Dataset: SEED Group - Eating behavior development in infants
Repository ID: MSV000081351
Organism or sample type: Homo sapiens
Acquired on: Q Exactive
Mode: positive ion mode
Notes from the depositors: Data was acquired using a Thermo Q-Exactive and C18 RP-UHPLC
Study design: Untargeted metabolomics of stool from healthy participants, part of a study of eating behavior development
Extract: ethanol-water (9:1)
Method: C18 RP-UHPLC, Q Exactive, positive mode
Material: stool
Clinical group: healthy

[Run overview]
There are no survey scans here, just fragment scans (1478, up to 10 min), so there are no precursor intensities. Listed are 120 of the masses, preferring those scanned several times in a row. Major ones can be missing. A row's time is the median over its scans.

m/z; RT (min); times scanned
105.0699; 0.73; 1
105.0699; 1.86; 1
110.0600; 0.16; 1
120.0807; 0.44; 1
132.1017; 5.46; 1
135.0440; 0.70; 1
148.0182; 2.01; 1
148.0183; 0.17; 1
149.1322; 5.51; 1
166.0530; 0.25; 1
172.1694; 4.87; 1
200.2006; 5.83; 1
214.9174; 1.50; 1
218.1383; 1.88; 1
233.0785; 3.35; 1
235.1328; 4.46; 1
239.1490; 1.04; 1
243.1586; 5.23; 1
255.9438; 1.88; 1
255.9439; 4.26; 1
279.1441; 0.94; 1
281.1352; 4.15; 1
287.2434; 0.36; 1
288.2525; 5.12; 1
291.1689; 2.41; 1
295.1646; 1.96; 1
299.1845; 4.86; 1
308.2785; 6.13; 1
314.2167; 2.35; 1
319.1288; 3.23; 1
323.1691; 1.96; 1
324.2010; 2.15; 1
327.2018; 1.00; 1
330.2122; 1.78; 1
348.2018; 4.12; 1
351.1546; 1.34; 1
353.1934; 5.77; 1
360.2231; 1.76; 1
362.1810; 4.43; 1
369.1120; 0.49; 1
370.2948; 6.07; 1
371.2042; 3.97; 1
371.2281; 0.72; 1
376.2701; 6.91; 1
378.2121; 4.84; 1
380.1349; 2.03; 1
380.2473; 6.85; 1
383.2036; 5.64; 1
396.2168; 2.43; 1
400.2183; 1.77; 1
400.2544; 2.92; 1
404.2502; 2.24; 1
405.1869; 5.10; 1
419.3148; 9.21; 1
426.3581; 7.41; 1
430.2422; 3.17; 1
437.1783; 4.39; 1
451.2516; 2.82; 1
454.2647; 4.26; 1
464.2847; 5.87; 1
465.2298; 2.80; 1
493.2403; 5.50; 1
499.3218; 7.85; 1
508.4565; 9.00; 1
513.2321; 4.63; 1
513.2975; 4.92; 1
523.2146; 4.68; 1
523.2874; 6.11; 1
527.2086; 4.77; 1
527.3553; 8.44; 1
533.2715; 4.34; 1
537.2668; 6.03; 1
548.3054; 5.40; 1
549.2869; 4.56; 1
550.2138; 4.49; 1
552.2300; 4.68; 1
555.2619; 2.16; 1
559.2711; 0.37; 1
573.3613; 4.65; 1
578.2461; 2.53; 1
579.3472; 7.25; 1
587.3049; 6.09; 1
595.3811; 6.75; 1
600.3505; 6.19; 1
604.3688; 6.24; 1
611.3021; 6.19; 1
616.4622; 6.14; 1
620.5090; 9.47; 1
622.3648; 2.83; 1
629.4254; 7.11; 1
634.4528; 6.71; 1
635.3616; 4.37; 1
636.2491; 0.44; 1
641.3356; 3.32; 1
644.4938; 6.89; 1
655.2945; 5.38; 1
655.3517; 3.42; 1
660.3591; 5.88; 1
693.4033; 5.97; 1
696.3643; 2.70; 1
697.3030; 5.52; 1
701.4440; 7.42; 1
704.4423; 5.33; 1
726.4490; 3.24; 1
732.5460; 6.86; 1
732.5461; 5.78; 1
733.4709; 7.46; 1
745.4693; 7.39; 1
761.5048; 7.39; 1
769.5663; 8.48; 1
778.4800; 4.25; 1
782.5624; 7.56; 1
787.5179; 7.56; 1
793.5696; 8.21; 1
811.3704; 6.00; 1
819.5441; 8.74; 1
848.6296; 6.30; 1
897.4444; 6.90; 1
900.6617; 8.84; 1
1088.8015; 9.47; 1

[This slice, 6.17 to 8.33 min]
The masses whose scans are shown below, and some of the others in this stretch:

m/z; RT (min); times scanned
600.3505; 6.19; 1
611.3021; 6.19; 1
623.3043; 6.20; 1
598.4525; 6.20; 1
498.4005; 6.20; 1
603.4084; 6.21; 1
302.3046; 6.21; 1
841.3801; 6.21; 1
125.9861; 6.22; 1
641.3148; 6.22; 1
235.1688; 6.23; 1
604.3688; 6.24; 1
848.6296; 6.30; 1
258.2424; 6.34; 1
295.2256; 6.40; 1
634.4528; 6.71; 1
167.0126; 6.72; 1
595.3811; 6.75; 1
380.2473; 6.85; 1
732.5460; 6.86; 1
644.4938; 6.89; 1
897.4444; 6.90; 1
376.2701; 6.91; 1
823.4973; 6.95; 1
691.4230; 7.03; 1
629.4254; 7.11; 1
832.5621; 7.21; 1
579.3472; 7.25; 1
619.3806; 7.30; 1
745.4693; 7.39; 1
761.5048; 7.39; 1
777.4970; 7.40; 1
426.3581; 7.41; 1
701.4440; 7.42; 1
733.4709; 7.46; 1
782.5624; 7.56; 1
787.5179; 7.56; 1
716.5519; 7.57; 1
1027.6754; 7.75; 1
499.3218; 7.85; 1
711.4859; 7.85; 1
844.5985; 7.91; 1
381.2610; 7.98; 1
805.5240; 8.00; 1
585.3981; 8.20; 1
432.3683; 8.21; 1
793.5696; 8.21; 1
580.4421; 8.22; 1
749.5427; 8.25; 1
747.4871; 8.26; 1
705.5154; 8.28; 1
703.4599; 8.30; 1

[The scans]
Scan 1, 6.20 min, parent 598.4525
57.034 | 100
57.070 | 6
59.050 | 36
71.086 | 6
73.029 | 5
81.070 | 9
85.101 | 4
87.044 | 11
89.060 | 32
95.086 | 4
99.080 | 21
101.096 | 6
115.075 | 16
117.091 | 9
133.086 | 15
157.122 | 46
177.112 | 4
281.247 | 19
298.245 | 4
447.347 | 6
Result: Ion C30H64NO10+, likely [M+NH4]+ of C30H60O10; structure open. (p = 0.81).
Candidates for C30H60O10 [M+NH4]+, with the chance of each:
- C=CCOCC(C)OCC(C)OCC(C)OCC(C)OCC(C)OCC(C)OCC(C)OCC(C)OCC(C)O (in silico), p=7%
- C=CCOC(C)COC(C)COC(C)COC(C)COC(C)COC(C)COC(C)COC(C)COC(C)CO (in silico), p=4%
- something else, p=89%
Peak formulas, by exact mass:
- m/z 281.247 C18H33O2+
- m/z 177.112 C8H17O4+
- m/z 157.122 C9H17O2+
- m/z 117.091 C6H13O2+
- m/z 115.075 C6H11O2+
- m/z 101.096 C6H13O+
- m/z 99.080 C6H11O+
- m/z 95.086 C7H11+
- m/z 89.060 C4H9O2+
- m/z 87.044 C4H7O2+
- m/z 85.101 C6H13+
- m/z 81.070 C6H9+
- m/z 73.029 C3H5O2+
- m/z 71.086 C5H11+
- m/z 59.050 C3H7O+
- m/z 57.070 C4H9+
- m/z 57.034 C3H5O+

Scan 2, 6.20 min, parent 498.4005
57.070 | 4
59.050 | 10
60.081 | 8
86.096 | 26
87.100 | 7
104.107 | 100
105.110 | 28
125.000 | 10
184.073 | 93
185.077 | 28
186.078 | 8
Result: Fragments with one fitting formula: 104.107 C5H14NO+, 86.096 C5H12N+, 60.081 C3H10N+, 59.050 C3H7O+. Possible markers: 104.107 (choline). No confident formula. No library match.

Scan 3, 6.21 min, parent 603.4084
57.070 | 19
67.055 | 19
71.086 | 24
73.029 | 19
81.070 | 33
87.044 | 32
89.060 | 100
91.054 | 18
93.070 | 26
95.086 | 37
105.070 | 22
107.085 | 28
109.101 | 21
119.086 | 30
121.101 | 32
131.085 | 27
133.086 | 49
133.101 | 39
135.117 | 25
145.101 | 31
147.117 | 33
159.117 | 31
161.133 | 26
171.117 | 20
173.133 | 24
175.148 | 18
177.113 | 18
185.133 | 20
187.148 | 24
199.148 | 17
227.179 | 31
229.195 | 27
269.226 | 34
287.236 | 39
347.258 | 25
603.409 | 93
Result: Appears at about the same time as scan 1, and together they fit one molecule, C30H60O10, as [M+NH4]+ there and [M+Na]+ here. From this scan alone: Fragments with one fitting formula: 173.133 C13H17+, 171.117 C13H15+, 161.133 C12H17+, 159.117 C12H15+, 147.117 C11H15+, 145.101 C11H13+, 135.117 C10H15+, 131.085 C10H11+, 121.101 C9H13+, 119.086 C9H11+, 109.101 C8H13+, 107.085 C8H11+, 105.070 C8H9+, 95.086 C7H11+, 93.070 C7H9+, 91.054 C7H7+, 89.060 C4H9O2+, 87.044 C4H7O2+, 81.070 C6H9+, 73.029 C3H5O2+, 71.086 C5H11+, 67.055 C5H7+, 57.070 C4H9+. Possible markers: 91.054 (benzyl or tropylium), 89.060 (polyethylene glycol unit). No confident formula. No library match.

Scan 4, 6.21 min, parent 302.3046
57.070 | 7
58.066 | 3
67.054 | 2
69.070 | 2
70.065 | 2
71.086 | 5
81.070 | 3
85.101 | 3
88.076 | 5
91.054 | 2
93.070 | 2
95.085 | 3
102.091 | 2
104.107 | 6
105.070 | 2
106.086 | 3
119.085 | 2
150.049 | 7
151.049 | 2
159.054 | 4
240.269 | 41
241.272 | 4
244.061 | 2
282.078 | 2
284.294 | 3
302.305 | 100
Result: The ion is C18H40NO2+. (p = 1.00).
Candidates, with the chance of each:
- stearic acid, CCCCCCCCCCCCCCCCCC(=O)O as [M+NH4]+, p=27%
- 2-[2-(tetradecylamino)ethoxy]ethanol, CCCCCCCCCCCCCCNCCOCCO as [M+H]+, p=6%
- something else, p=67%
Peak formulas, by exact mass:
- m/z 302.305 C18H40NO2+ (precursor)
- m/z 284.294 C18H38NO+ (H2O lost)
- m/z 240.269 C16H34N+ (C2H6O2 lost)
- m/z 106.086 C4H12NO2+
- m/z 104.107 C5H14NO+
- m/z 102.091 C5H12NO+
- m/z 95.085 C7H11+
- m/z 93.070 C7H9+
- m/z 88.076 C4H10NO+
- m/z 85.101 C6H13+
- m/z 81.070 C6H9+
- m/z 71.086 C5H11+
- m/z 70.065 C4H8N+
- m/z 69.070 C5H9+
- m/z 67.054 C5H7+
- m/z 58.066 C3H8N+
- m/z 57.070 C4H9+

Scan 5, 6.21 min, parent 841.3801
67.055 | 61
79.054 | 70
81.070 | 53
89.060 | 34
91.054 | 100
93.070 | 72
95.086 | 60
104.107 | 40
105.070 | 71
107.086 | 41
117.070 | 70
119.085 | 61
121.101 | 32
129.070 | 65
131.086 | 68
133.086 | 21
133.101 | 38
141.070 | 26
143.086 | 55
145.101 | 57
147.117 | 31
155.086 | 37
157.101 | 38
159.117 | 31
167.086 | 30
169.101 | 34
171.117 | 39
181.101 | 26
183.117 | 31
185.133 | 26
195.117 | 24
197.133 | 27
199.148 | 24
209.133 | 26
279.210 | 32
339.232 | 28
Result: Fragments with one fitting formula: 171.117 C13H15+, 169.101 C13H13+, 159.117 C12H15+, 157.101 C12H13+, 155.086 C12H11+, 147.117 C11H15+, 145.101 C11H13+, 143.086 C11H11+, 141.070 C11H9+, 131.086 C10H11+, 129.070 C10H9+, 121.101 C9H13+, 119.085 C9H11+, 117.070 C9H9+, 107.086 C8H11+, 105.070 C8H9+, 104.107 C5H14NO+, 95.086 C7H11+, 93.070 C7H9+, 91.054 C7H7+, 89.060 C4H9O2+, 81.070 C6H9+, 79.054 C6H7+, 67.055 C5H7+. Possible markers: 104.107 (choline), 91.054 (benzyl or tropylium), 89.060 (polyethylene glycol unit). No confident formula. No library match.

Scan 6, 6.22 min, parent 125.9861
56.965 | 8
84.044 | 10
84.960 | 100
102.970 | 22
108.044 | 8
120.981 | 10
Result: Likely calcium adduct ion: CaC3H4NO2+. (p = 0.65)

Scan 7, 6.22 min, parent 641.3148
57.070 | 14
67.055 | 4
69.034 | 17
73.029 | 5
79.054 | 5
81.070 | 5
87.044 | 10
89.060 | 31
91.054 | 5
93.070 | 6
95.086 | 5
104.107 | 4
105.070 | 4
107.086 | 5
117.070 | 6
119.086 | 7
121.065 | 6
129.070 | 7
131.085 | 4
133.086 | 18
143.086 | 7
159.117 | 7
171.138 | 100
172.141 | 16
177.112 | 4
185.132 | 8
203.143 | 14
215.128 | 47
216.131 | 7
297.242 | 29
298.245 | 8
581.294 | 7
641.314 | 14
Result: Fragments with one fitting formula: 171.138 C10H19O2+, 159.117 C12H15+, 143.086 C11H11+, 129.070 C10H9+, 121.065 C8H9O+, 119.086 C9H11+, 117.070 C9H9+, 93.070 C7H9+, 91.054 C7H7+, 89.060 C4H9O2+, 87.044 C4H7O2+, 81.070 C6H9+, 73.029 C3H5O2+, 69.034 C4H5O+, 57.070 C4H9+. Possible markers: 89.060 (polyethylene glycol unit). Formula candidates: C32H49O13+ 0.32. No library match.

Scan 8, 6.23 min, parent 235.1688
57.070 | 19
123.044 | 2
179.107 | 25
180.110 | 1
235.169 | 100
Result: Likely 3,5-Ditert-butyl-4-hydroxybenzaldehyde, CC(C)(C)c1cc(C=O)cc(C(C)(C)C)c1O (C15H22O2, [M+H]+). (p = 0.88).
Candidates for C15H22O2 [M+H]+, with the chance of each:
- 3,5-Ditert-butyl-4-hydroxybenzaldehyde, CC(C)(C)c1cc(C=O)cc(C(C)(C)C)c1O, p=88%
- 3,5-Di-tert-butylsalicylaldehyde, CC(C)(C)c1cc(C=O)c(O)c(C(C)(C)C)c1, p=6%
- something else, p=6%
Peak formulas, by exact mass:
- m/z 235.169 C15H23O2+ (precursor)
- m/z 179.107 C11H15O2+ from *c1cc(C=O)cc(C(C)(C)C)c1O
- m/z 123.044 C7H7O2+
- m/z 57.070 C4H9+ from *C(C)(C)C

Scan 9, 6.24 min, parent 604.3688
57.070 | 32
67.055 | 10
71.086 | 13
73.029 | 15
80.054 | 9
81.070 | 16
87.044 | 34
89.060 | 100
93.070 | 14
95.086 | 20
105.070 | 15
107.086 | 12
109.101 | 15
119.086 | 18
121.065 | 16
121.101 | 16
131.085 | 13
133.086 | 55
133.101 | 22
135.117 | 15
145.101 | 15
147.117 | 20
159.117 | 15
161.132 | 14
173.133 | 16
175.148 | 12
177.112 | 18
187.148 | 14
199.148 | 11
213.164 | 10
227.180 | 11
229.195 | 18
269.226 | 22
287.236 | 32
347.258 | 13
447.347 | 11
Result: Best ion formula, uncertain: C30H54NO11+. (p = 0.64).
Peak formulas, by exact mass:
- m/z 447.347 C28H47O4+
- m/z 347.258 C22H35O3+
- m/z 287.236 C20H31O+
- m/z 269.226 C20H29+
- m/z 229.195 C17H25+
- m/z 227.180 C17H23+
- m/z 213.164 C16H21+
- m/z 199.148 C15H19+
- m/z 187.148 C14H19+
- m/z 177.112 C8H17O4+
- m/z 175.148 C13H19+
- m/z 173.133 C13H17+
- m/z 161.132 C12H17+
- m/z 159.117 C12H15+
- m/z 147.117 C11H15+
- m/z 145.101 C11H13+
- m/z 135.117 C10H15+
- m/z 131.085 C10H11+
- m/z 121.101 C9H13+
- m/z 121.065 C8H9O+
- m/z 119.086 C9H11+
- m/z 109.101 C8H13+
- m/z 107.086 C8H11+
- m/z 105.070 C8H9+
- m/z 95.086 C7H11+
- m/z 93.070 C7H9+
- m/z 89.060 C4H9O2+
- m/z 87.044 C4H7O2+
- m/z 81.070 C6H9+
- m/z 73.029 C3H5O2+
- m/z 71.086 C5H11+
- m/z 67.055 C5H7+
- m/z 57.070 C4H9+

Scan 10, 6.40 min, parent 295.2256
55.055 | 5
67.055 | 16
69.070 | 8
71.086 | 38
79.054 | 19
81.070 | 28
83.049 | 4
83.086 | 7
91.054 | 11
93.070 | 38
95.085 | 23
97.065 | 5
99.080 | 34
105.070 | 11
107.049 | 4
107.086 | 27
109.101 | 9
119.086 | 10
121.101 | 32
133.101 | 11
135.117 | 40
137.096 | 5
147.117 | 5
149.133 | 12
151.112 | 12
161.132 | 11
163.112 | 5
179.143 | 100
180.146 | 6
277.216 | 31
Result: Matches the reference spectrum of FA 18:3;O: C18H30O3, ion [M+H]+. Belongs to fatty acid.
Peak formulas, by exact mass:
- m/z 277.216 C18H29O2+ (H2O lost)
- m/z 179.143 C12H19O+
- m/z 163.112 C11H15O+
- m/z 161.132 C12H17+
- m/z 151.112 C10H15O+
- m/z 149.133 C11H17+
- m/z 147.117 C11H15+
- m/z 137.096 C9H13O+
- m/z 135.117 C10H15+
- m/z 121.101 C9H13+
- m/z 119.086 C9H11+
- m/z 109.101 C8H13+
- m/z 107.086 C8H11+
- m/z 107.049 C7H7O+
- m/z 105.070 C8H9+
- m/z 99.080 C6H11O+
- m/z 97.065 C6H9O+
- m/z 95.085 C7H11+
- m/z 93.070 C7H9+
- m/z 91.054 C7H7+
- m/z 83.086 C6H11+
- m/z 83.049 C5H7O+
- m/z 81.070 C6H9+
- m/z 79.054 C6H7+
- m/z 71.086 C5H11+
- m/z 69.070 C5H9+
- m/z 67.055 C5H7+
- m/z 55.055 C4H7+

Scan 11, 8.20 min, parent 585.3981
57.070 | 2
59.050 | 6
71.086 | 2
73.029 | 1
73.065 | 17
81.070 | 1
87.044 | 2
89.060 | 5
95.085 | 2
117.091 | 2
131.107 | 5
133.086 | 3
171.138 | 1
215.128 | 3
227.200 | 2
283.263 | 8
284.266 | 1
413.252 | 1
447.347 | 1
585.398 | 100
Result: Tentatively CCCCCCCCCC(=O)OCCOCCOCCOCCOCCOCCOC(=O)CCCCCCC (C30H58O9, [M+Na]+). This ion alone may not settle the call. (p = 0.60).
Peak formulas, by exact mass:
- m/z 585.398 C30H58NaO9+ (precursor)
- m/z 447.347 C28H47O4+
- m/z 413.252 C20H38NaO7+
- m/z 283.263 C18H35O2+
- m/z 227.200 C14H27O2+
- m/z 215.128 C11H19O4+
- m/z 171.138 C10H19O2+
- m/z 131.107 C7H15O2+
- m/z 117.091 C6H13O2+
- m/z 95.085 C7H11+
- m/z 89.060 C4H9O2+
- m/z 87.044 C4H7O2+
- m/z 81.070 C6H9+
- m/z 73.065 C4H9O+
- m/z 73.029 C3H5O2+
- m/z 71.086 C5H11+
- m/z 59.050 C3H7O+
- m/z 57.070 C4H9+

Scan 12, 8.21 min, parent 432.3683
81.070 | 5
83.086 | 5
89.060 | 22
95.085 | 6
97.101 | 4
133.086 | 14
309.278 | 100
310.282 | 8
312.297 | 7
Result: The ion is C24H50NO5+. Much of the strong signal is not assigned to this ion.

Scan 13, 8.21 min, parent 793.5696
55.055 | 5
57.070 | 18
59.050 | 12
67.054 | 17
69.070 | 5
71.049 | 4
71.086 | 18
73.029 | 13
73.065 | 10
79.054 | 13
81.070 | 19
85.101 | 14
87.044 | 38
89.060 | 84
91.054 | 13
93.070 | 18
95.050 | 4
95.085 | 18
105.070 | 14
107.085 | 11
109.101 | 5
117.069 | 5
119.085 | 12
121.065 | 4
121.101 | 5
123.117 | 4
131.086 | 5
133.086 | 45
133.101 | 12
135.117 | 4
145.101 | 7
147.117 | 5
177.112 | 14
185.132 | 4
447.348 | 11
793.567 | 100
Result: Fragments with one fitting formula: 147.117 C11H15+, 145.101 C11H13+, 135.117 C10H15+, 131.086 C10H11+, 121.101 C9H13+, 119.085 C9H11+, 117.069 C9H9+, 109.101 C8H13+, 107.085 C8H11+, 105.070 C8H9+, 95.085 C7H11+, 93.070 C7H9+, 91.054 C7H7+, 89.060 C4H9O2+, 87.044 C4H7O2+, 85.101 C6H13+, 81.070 C6H9+, 79.054 C6H7+, 73.065 C4H9O+, 73.029 C3H5O2+, 71.086 C5H11+, 71.049 C4H7O+, 69.070 C5H9+, 67.054 C5H7+, 59.050 C3H7O+, 57.070 C4H9+, 55.055 C4H7+. Possible markers: 91.054 (benzyl or tropylium), 89.060 (polyethylene glycol unit). No confident formula. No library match.

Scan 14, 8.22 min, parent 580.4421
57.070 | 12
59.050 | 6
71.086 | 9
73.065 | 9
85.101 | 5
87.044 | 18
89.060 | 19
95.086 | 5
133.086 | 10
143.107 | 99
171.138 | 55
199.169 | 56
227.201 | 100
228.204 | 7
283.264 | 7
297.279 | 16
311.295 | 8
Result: Comes out with scan 11, and together they fit one molecule, C30H58O9, as [M+Na]+ there and [M+NH4]+ here. Without that clue: Likely CCCCCCCCCCCC(=O)OCCOCCOCCOCCOCCOCCOC(=O)CCCCC or a close isomer (C30H58O9, [M+NH4]+). (p = 0.73). Likely class: Glycerolipids.
Peak formulas, by exact mass:
- m/z 311.295 C20H39O2+
- m/z 297.279 C19H37O2+
- m/z 283.264 C18H35O2+
- m/z 227.201 C14H27O2+
- m/z 199.169 C12H23O2+
- m/z 171.138 C10H19O2+
- m/z 143.107 C8H15O2+
- m/z 95.086 C7H11+
- m/z 89.060 C4H9O2+
- m/z 87.044 C4H7O2+
- m/z 85.101 C6H13+
- m/z 73.065 C4H9O+
- m/z 71.086 C5H11+
- m/z 59.050 C3H7O+
- m/z 57.070 C4H9+

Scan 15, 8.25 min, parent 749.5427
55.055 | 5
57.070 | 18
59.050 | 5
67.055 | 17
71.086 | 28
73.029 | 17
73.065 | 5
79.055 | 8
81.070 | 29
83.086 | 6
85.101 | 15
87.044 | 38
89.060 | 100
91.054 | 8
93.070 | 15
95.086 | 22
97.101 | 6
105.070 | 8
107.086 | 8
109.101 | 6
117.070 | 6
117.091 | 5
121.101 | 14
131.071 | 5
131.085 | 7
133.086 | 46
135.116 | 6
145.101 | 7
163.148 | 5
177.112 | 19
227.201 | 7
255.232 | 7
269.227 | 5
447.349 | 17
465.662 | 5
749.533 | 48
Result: Fragments with one fitting formula: 163.148 C12H19+, 145.101 C11H13+, 135.116 C10H15+, 131.085 C10H11+, 121.101 C9H13+, 117.070 C9H9+, 109.101 C8H13+, 107.086 C8H11+, 105.070 C8H9+, 97.101 C7H13+, 95.086 C7H11+, 93.070 C7H9+, 91.054 C7H7+, 89.060 C4H9O2+, 87.044 C4H7O2+, 85.101 C6H13+, 83.086 C6H11+, 81.070 C6H9+, 79.055 C6H7+, 73.065 C4H9O+, 73.029 C3H5O2+, 71.086 C5H11+, 67.055 C5H7+, 59.050 C3H7O+, 57.070 C4H9+, 55.055 C4H7+. Possible markers: 89.060 (polyethylene glycol unit). Formula candidates: C39H78N2O9P+ 0.18. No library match.

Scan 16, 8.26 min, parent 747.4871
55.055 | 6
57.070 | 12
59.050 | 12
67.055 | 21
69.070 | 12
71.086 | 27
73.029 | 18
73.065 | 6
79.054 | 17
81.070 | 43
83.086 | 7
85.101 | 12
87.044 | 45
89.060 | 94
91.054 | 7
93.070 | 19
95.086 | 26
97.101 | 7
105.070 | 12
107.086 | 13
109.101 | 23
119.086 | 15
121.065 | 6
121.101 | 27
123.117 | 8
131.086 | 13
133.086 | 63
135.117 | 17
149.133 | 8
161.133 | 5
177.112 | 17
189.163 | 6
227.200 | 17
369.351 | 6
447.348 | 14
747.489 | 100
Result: Fragments with one fitting formula: 161.133 C12H17+, 149.133 C11H17+, 135.117 C10H15+, 131.086 C10H11+, 123.117 C9H15+, 121.101 C9H13+, 121.065 C8H9O+, 119.086 C9H11+, 109.101 C8H13+, 107.086 C8H11+, 105.070 C8H9+, 97.101 C7H13+, 95.086 C7H11+, 93.070 C7H9+, 91.054 C7H7+, 89.060 C4H9O2+, 87.044 C4H7O2+, 85.101 C6H13+, 83.086 C6H11+, 81.070 C6H9+, 79.054 C6H7+, 73.065 C4H9O+, 73.029 C3H5O2+, 71.086 C5H11+, 69.070 C5H9+, 67.055 C5H7+, 59.050 C3H7O+, 57.070 C4H9+, 55.055 C4H7+. Possible markers: 89.060 (polyethylene glycol unit). Formula candidates: C39H71O13+ 0.49. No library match.

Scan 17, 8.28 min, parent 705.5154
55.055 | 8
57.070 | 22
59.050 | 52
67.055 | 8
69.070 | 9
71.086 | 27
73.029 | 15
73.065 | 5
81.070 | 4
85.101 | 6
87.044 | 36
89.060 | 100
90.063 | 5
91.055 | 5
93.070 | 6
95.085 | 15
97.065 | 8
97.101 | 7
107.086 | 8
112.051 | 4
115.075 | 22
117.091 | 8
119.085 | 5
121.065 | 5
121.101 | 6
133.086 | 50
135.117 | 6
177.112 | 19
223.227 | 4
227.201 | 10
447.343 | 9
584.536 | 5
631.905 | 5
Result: Best ion formula, uncertain: C36H74NaO11+. This ion alone may not settle the call. (p = 0.66).
Peak formulas, by exact mass:
- m/z 227.201 C14H27O2+
- m/z 177.112 C8H17O4+
- m/z 135.117 C10H15+
- m/z 121.101 C9H13+
- m/z 121.065 C8H9O+
- m/z 119.085 C9H11+
- m/z 117.091 C6H13O2+
- m/z 115.075 C6H11O2+
- m/z 107.086 C8H11+
- m/z 97.101 C7H13+
- m/z 97.065 C6H9O+
- m/z 95.085 C7H11+
- m/z 93.070 C7H9+
- m/z 91.055 C7H7+
- m/z 89.060 C4H9O2+
- m/z 87.044 C4H7O2+
- m/z 85.101 C6H13+
- m/z 81.070 C6H9+
- m/z 73.065 C4H9O+
- m/z 73.029 C3H5O2+
- m/z 71.086 C5H11+
- m/z 69.070 C5H9+
- m/z 67.055 C5H7+
- m/z 59.050 C3H7O+
- m/z 57.070 C4H9+
- m/z 55.055 C4H7+

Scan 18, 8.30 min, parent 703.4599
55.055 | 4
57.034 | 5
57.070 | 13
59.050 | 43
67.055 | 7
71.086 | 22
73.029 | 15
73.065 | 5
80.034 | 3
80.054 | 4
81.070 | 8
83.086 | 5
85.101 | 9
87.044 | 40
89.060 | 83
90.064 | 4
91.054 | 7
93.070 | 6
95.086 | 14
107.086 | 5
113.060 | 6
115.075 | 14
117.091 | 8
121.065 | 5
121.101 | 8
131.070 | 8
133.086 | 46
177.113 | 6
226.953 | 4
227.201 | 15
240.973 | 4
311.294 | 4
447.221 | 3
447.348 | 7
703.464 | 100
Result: Ion C35H68NaO12+, likely [M+Na]+ of C35H68O12; structure open. This ion alone may not settle the call. (p = 0.85).
Peak formulas, by exact mass:
- m/z 703.464 C35H68NaO12+ (precursor)
- m/z 447.221 C19H36NaO10+
- m/z 311.294 C20H39O2+
- m/z 227.201 C14H27O2+
- m/z 177.113 C8H17O4+
- m/z 131.070 C6H11O3+
- m/z 121.101 C9H13+
- m/z 121.065 C8H9O+
- m/z 117.091 C6H13O2+
- m/z 115.075 C6H11O2+
- m/z 113.060 C6H9O2+
- m/z 107.086 C8H11+
- m/z 95.086 C7H11+
- m/z 93.070 C7H9+
- m/z 91.054 C7H7+
- m/z 89.060 C4H9O2+
- m/z 87.044 C4H7O2+
- m/z 85.101 C6H13+
- m/z 83.086 C6H11+
- m/z 81.070 C6H9+
- m/z 73.065 C4H9O+
- m/z 73.029 C3H5O2+
- m/z 71.086 C5H11+
- m/z 67.055 C5H7+
- m/z 59.050 C3H7O+
- m/z 57.070 C4H9+
- m/z 57.034 C3H5O+
- m/z 55.055 C4H7+

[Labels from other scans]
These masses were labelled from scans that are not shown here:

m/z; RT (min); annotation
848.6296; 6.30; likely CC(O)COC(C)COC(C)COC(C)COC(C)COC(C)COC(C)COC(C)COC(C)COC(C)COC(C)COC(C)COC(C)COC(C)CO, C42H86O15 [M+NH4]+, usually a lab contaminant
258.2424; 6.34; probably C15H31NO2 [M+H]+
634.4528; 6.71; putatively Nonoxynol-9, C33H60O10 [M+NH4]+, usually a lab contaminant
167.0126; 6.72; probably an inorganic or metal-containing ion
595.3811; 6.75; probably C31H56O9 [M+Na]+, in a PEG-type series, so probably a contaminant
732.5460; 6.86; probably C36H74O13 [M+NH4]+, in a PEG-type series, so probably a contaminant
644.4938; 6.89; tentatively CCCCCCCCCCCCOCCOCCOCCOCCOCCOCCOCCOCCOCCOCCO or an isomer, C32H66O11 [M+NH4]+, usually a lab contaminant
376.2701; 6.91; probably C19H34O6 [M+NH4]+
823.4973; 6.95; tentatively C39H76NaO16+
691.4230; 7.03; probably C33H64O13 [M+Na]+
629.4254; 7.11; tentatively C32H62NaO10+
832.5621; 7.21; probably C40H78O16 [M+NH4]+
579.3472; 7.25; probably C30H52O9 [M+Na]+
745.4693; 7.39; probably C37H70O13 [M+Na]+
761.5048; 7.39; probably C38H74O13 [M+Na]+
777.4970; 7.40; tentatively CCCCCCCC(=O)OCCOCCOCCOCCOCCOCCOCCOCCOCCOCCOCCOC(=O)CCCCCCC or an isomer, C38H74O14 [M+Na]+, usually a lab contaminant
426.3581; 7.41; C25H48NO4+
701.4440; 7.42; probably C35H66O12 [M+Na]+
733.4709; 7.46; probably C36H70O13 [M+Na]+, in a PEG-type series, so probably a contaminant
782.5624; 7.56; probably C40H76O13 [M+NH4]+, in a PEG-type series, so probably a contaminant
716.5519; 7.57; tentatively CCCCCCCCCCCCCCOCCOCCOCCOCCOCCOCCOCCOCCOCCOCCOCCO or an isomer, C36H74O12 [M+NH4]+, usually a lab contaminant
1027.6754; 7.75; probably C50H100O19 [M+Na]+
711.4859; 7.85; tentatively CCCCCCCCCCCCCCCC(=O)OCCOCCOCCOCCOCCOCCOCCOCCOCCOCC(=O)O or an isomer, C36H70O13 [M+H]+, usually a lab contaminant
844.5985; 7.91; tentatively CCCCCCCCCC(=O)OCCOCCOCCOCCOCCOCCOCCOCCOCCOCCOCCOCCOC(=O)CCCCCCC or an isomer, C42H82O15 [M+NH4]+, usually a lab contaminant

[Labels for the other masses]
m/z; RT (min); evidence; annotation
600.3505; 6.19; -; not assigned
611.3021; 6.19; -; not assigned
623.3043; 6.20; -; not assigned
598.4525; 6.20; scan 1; probably C30H60O10 [M+NH4]+
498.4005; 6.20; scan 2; not assigned
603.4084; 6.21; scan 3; not assigned
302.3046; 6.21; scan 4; C18H40NO2+
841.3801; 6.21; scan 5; not assigned
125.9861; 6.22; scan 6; probably a calcium adduct ion
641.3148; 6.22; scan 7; not assigned
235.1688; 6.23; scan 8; likely 3,5-Ditert-butyl-4-hydroxybenzaldehyde, C15H22O2 [M+H]+, usually a lab contaminant
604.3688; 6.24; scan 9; tentatively C30H54NO11+
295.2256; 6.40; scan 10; putatively FA 18:3;O, C18H30O3 [M+H]+
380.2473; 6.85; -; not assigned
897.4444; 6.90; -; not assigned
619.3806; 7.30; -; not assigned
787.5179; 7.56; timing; probably [M+Na]+ of the molecule that gives 782.5624 (C40H76O13), in a PEG-type series, so probably a contaminant
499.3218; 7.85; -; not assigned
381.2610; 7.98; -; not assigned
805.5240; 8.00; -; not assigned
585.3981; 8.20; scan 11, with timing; tentatively CCCCCCCCCC(=O)OCCOCCOCCOCCOCCOCCOC(=O)CCCCCCC, C30H58O9 [M+Na]+, usually a lab contaminant, though it may just be [M+Na]+ of the molecule that gives 580.4421 (C30H58O9), usually a lab contaminant
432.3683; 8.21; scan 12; probably C24H50NO5+ (the spectrum may be mixed)
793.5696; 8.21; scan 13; not assigned
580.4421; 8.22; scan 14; likely CCCCCCCCCCCC(=O)OCCOCCOCCOCCOCCOCCOC(=O)CCCCC or an isomer, C30H58O9 [M+NH4]+, usually a lab contaminant
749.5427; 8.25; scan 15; not assigned
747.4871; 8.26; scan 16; not assigned
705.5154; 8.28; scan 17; tentatively C36H74NaO11+
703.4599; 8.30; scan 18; probably C35H68O12 [M+Na]+

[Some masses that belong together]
- At 7.56 min, 2 masses probably come from one molecule, C40H76O13, in a PEG-type series, so probably a contaminant: 782.5624 [M+NH4]+ and 787.5179 [M+Na]+.